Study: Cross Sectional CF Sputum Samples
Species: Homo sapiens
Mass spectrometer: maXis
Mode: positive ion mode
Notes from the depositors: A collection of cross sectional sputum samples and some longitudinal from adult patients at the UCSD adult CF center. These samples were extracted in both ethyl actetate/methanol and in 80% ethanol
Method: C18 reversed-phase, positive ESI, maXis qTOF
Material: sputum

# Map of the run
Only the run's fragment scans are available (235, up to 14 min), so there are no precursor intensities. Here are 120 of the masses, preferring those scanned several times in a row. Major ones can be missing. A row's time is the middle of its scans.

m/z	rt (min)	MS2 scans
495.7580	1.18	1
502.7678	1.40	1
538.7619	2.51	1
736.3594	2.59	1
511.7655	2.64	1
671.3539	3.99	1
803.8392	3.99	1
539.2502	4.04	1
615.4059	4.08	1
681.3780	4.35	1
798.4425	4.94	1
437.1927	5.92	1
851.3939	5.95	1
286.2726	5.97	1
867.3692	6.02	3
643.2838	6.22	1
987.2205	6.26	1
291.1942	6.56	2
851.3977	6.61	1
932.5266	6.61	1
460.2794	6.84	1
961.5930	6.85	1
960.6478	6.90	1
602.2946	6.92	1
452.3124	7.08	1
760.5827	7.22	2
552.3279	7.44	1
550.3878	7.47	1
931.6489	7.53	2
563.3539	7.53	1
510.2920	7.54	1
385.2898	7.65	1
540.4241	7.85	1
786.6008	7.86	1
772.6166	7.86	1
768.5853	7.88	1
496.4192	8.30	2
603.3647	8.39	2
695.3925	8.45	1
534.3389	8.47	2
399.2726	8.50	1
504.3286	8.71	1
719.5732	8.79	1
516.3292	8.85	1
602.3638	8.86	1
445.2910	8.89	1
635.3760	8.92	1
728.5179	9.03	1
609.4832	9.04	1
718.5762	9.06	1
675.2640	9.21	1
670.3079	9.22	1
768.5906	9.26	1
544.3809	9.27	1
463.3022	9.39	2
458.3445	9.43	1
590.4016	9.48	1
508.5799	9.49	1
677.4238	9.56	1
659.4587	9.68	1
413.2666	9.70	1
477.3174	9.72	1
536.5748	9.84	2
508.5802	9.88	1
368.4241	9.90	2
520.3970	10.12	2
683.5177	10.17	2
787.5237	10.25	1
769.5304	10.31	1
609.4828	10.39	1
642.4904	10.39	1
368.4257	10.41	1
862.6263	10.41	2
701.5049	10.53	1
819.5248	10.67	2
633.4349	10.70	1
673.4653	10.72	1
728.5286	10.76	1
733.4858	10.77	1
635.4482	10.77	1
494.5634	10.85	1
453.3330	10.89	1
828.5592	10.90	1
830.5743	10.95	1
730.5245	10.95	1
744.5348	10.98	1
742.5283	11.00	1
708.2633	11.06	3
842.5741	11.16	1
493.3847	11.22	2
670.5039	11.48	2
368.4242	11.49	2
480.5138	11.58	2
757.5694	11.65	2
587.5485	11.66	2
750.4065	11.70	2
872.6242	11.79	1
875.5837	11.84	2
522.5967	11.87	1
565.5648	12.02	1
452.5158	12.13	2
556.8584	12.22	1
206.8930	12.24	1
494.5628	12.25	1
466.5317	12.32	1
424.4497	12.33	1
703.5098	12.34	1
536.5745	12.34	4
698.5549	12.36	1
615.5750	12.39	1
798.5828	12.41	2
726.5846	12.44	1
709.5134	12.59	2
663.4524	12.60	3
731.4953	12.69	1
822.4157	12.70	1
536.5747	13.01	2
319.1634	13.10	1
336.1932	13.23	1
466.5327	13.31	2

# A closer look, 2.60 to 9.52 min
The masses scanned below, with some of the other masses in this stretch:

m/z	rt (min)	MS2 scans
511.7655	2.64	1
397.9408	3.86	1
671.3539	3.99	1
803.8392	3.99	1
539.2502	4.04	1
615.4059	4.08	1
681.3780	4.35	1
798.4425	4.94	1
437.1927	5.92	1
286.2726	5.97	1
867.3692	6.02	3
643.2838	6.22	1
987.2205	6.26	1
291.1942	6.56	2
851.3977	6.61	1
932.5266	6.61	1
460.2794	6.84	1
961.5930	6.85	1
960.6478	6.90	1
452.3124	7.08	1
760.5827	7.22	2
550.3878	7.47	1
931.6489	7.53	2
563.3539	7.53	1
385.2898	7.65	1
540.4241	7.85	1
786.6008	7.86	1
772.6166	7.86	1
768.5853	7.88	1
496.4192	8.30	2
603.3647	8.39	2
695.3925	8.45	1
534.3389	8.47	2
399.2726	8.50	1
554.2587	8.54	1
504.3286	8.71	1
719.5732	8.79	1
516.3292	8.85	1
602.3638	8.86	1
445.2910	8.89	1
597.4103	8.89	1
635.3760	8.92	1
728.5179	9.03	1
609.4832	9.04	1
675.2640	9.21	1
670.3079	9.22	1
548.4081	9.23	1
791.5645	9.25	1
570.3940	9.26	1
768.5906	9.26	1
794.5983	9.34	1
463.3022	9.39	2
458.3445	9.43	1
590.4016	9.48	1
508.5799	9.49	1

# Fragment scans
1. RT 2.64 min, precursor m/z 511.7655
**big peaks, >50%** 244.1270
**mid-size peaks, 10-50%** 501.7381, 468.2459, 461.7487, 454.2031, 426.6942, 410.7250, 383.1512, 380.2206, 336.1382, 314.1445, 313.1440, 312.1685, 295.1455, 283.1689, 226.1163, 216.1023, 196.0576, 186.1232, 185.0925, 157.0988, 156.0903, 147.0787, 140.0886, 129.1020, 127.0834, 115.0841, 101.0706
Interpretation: Fragments with one fitting formula: 101.0706 C4H9N2O+. No formula scored well. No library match.

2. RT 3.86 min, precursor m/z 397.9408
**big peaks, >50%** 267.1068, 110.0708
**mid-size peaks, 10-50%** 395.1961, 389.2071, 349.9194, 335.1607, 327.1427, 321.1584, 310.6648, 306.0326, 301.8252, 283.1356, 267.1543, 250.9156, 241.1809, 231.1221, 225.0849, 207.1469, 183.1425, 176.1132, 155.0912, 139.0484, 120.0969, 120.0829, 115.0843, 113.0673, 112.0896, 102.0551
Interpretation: Fragments with one fitting formula: 110.0708 C5H8N3+, 102.0551 C4H8NO2+. No formula scored well. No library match.

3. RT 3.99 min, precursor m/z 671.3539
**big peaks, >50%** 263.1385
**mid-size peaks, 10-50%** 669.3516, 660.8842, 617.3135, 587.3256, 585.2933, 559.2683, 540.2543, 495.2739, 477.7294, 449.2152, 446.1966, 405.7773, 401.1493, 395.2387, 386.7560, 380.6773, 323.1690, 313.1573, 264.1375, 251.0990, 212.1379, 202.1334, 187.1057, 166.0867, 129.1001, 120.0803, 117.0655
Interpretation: Fragments with one fitting formula: 120.0803 C8H10N+, 117.0655 C4H9N2O2+. No formula scored well. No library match.

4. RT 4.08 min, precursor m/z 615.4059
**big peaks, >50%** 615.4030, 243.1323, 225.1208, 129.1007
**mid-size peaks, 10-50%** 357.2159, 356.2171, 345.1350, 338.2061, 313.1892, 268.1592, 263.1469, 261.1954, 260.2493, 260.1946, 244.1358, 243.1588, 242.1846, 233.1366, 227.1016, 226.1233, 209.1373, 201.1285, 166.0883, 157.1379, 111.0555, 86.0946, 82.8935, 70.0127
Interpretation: Tentative composition C29H55N6O8+. Confidence 0.58.
Assigned peaks: 111.0555: C5H7N2O+; 201.1285: C14H17O+; 209.1373: C9H21O5+; 227.1016: C10H15N2O4+; 260.2493: C19H32+•; 263.1469: C8H19N6O4+; 338.2061: C17H28N3O4+; 356.2171: C17H30N3O5+; 357.2159: C18H31NO6+•; 615.4030: precursor
Ranked candidates for C29H54N6O8 [M+H]+: 10% CCC(C)C(N)C(=O)NC(CCC(=O)O)C(=O)NC(C(=O)NC(CCCCN)C(=O)NC(C(=O)O)C(C)CC)C(C)CC (in silico); 90% other

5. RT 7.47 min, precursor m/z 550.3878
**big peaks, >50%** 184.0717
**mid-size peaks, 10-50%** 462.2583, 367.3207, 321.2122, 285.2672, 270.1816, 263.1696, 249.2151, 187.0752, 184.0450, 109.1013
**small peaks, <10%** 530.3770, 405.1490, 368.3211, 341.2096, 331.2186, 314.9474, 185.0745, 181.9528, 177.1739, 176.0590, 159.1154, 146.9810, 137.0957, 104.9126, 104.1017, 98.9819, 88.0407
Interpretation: Tentative composition C28H57NO7P+. Confidence 0.62.
Assigned peaks: 109.1013: C8H13+; 137.0957: C9H13O+; 187.0752: C12H11O2+; 270.1816: C11H29NO4P+; 341.2096: C15H34O6P+; 367.3207: C23H43O3+

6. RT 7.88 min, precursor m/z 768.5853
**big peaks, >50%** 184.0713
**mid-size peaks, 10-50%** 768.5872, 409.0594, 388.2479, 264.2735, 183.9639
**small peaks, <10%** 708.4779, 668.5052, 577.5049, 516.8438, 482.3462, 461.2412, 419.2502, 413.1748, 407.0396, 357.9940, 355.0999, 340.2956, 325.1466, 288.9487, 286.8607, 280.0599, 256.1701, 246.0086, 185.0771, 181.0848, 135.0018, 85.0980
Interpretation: Tentative composition C44H83NO7P+. This scan alone may not settle the call.

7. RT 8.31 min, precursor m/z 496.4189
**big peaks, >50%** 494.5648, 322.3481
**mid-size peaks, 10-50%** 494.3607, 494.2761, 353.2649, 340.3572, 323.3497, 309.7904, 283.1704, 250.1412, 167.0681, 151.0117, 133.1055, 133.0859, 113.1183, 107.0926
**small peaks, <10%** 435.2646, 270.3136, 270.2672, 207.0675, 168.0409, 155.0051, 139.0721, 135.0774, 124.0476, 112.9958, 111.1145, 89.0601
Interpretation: Tentative composition C26H58NO7+. The call may need more than this one scan. Much of the strong signal is not assigned to this ion.

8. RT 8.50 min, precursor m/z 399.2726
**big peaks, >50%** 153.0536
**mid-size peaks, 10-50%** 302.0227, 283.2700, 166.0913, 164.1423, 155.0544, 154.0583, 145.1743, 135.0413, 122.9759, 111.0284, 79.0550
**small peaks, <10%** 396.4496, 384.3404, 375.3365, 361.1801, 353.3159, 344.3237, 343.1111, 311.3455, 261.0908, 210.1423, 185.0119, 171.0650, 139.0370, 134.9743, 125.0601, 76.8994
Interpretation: Fragments with one fitting formula: 125.0601 C7H9O2+, 79.0550 C6H7+. No formula scored well. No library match.

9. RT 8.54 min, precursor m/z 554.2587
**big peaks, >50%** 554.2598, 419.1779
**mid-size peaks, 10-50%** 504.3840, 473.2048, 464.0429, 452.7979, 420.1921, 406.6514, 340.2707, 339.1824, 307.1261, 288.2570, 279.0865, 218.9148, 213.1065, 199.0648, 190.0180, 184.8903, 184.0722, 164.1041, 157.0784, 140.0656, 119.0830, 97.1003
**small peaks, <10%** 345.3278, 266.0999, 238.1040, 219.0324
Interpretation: Fragments with one fitting formula: 97.1003 C7H13+. No formula scored well. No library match.

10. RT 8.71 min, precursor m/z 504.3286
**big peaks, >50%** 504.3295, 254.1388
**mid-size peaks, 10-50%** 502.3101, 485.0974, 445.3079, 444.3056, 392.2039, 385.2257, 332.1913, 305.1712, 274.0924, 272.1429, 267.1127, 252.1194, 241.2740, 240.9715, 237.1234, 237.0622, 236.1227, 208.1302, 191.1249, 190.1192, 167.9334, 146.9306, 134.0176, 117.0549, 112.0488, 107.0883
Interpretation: Losses from the precursor: C2H4O2 to 444.3056. Fragments with one fitting formula: 117.0549 C5H9O3+. No formula scored well. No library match.

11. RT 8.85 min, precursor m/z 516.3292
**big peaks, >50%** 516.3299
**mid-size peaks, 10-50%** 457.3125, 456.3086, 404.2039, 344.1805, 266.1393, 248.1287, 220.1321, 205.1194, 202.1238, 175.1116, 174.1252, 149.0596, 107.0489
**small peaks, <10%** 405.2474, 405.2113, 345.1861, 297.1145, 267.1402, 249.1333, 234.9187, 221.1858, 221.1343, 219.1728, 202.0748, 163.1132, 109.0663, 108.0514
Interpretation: Losses from the precursor: C2H4O2 to 456.3086. No formula scored well. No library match.

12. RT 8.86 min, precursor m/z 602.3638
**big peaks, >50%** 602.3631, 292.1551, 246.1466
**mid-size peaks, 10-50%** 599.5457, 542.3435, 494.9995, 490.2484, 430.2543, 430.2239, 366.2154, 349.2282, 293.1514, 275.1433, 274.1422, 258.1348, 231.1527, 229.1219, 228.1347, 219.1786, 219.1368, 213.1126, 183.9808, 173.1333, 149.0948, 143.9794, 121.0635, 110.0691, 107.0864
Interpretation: Losses from the precursor: C2H4O2 to 542.3435. Fragments with one fitting formula: 173.1333 C13H17+, 107.0864 C8H11+. No formula scored well. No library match.

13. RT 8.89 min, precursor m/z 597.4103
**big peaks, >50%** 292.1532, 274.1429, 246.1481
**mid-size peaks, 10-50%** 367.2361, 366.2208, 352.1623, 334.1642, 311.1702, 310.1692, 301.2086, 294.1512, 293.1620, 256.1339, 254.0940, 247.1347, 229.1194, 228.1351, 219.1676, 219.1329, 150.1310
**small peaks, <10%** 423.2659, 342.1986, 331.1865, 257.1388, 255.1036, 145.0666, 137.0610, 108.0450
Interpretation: Fragments with one fitting formula: 108.0450 C6H6NO+. No formula scored well. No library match.

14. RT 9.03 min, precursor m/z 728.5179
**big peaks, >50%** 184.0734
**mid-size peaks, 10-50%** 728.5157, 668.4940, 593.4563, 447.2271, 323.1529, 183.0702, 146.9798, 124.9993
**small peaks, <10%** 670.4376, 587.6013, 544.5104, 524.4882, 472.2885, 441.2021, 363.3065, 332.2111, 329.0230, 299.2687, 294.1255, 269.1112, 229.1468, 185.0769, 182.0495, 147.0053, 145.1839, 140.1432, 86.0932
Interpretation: Probably PC 32:3, C40H74NO8P, as [M+H]+. Confidence 0.75.
Assigned peaks: 124.9993: C2H6O4P+; 140.1432: C9H18N+; 147.0053: CH8O6P+; 184.0734: C5H15NO4P+; 323.1529: C20H21NO3+•; 363.3065: C27H39+; 544.5104: C36H66NO2+; 728.5157: precursor

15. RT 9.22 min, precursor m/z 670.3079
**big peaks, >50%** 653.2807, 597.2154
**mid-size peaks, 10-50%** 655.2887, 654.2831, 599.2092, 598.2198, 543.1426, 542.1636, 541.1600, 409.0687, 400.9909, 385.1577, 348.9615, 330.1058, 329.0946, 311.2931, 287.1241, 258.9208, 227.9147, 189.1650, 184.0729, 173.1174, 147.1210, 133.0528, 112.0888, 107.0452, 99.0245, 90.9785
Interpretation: Losses from the precursor: NH3 to 653.2807. No formula scored well. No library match.

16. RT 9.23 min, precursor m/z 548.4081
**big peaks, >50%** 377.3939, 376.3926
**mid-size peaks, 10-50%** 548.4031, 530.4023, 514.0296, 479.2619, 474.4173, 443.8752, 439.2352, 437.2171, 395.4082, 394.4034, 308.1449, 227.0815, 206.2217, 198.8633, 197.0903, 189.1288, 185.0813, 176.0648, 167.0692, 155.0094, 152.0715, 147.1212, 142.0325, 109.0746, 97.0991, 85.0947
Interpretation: Tentative composition C29H59NO6P+. This scan alone may not settle the call.

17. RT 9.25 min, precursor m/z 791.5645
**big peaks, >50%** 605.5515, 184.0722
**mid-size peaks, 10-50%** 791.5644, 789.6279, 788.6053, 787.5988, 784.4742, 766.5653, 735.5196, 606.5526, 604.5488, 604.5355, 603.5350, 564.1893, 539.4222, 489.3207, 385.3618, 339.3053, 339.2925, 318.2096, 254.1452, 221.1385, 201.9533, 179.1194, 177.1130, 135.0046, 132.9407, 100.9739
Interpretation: No formula scored well. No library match.

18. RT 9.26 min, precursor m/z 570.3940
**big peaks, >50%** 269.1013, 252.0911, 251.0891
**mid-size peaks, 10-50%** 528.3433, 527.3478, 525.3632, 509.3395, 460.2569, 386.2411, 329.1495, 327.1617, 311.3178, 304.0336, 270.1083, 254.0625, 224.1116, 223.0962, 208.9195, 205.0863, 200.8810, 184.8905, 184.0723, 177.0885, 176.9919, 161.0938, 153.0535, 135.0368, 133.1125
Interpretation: No formula scored well. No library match.

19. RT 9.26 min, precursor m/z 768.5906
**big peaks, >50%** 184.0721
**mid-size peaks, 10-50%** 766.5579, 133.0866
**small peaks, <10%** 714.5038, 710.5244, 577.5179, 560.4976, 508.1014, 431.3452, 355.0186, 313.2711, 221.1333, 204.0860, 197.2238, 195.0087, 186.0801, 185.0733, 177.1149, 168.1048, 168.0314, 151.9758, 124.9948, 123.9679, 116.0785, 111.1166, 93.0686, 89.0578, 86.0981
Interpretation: Likely formula C44H82NO7P ([M+H]+, ion C44H83NO7P+). Confidence 0.84.
Assigned peaks: 111.1166: C8H15+; 184.0721: C5H15NO4P+; 221.1333: C17H17+; 577.5179: C37H69O4+

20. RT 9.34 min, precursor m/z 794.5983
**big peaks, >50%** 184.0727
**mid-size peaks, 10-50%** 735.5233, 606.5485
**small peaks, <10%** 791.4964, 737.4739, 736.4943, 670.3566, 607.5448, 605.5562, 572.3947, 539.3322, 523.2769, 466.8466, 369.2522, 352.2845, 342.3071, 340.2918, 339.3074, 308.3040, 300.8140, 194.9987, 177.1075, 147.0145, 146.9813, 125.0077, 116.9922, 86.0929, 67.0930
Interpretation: Tentative composition C44H86NNaO7P+. This ion alone may not settle the call. Confidence 0.61.
Assigned peaks: 146.9813: C2H5NaO4P+; 369.2522: C19H39NaO3P+; 606.5485: C38H72NO4+

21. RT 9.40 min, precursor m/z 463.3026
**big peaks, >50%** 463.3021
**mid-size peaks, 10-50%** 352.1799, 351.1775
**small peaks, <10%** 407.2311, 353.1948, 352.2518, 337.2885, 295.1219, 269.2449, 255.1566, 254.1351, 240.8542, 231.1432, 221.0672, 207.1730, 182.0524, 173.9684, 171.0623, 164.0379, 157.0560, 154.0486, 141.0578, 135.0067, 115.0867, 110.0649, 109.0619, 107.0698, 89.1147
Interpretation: Fragments with one fitting formula: 115.0867 C5H11N2O+, 107.0698 C4H11O3+. No formula scored well. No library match.

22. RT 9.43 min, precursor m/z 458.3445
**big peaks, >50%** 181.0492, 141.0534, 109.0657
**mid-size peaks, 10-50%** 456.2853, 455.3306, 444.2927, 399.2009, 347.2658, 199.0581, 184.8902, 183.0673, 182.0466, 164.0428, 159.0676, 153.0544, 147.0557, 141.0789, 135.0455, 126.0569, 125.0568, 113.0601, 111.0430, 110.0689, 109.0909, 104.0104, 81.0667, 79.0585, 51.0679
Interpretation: Fragments with one fitting formula: 113.0601 C6H9O2+, 109.0657 C7H9O+. No formula scored well. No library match.

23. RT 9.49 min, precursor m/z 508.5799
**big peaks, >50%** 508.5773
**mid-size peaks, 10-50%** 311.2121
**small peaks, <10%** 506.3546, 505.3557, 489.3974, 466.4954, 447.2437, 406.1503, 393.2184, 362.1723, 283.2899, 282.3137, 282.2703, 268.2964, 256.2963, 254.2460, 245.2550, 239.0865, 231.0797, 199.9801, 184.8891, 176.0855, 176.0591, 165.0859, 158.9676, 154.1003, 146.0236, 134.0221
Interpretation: Tentative composition C35H74N+. This scan alone may not settle the call.

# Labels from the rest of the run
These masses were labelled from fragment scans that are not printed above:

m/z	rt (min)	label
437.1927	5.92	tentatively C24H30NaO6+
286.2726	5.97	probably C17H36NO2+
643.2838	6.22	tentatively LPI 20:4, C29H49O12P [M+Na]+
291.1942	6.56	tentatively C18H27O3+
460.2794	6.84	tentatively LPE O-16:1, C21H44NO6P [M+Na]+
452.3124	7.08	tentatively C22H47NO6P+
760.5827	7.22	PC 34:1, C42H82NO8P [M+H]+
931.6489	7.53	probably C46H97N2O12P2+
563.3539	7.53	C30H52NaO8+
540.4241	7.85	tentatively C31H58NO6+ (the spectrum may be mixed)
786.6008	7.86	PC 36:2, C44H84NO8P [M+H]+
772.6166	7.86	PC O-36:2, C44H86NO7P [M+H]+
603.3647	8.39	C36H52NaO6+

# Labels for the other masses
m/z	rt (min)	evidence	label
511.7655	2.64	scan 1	unlabelled
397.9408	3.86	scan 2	unlabelled
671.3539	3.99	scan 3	unlabelled
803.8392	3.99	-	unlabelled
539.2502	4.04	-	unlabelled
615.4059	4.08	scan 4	tentatively C29H55N6O8+
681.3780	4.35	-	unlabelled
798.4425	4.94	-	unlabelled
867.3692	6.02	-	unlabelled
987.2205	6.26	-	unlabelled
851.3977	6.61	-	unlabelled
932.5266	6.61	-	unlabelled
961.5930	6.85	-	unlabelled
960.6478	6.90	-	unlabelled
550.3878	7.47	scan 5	tentatively C28H57NO7P+
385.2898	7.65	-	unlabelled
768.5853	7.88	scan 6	tentatively C44H83NO7P+
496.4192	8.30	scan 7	tentatively C26H58NO7+ (the spectrum may be mixed)
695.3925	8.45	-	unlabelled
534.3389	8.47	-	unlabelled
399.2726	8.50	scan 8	unlabelled
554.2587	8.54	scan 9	unlabelled
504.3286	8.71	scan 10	unlabelled
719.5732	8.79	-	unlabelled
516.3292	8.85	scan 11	unlabelled
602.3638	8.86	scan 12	unlabelled
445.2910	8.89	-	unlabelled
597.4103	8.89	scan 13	unlabelled
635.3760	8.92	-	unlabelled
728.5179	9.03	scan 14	likely PC 32:3, C40H74NO8P [M+H]+
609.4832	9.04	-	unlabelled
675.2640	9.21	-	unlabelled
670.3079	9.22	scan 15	unlabelled
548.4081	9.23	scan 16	tentatively C29H59NO6P+
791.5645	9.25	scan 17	unlabelled
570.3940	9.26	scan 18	unlabelled
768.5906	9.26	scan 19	probably C44H82NO7P [M+H]+
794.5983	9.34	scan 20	tentatively C44H86NNaO7P+
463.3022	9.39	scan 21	unlabelled
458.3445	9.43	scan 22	unlabelled
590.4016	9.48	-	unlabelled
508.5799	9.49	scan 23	tentatively C35H74N+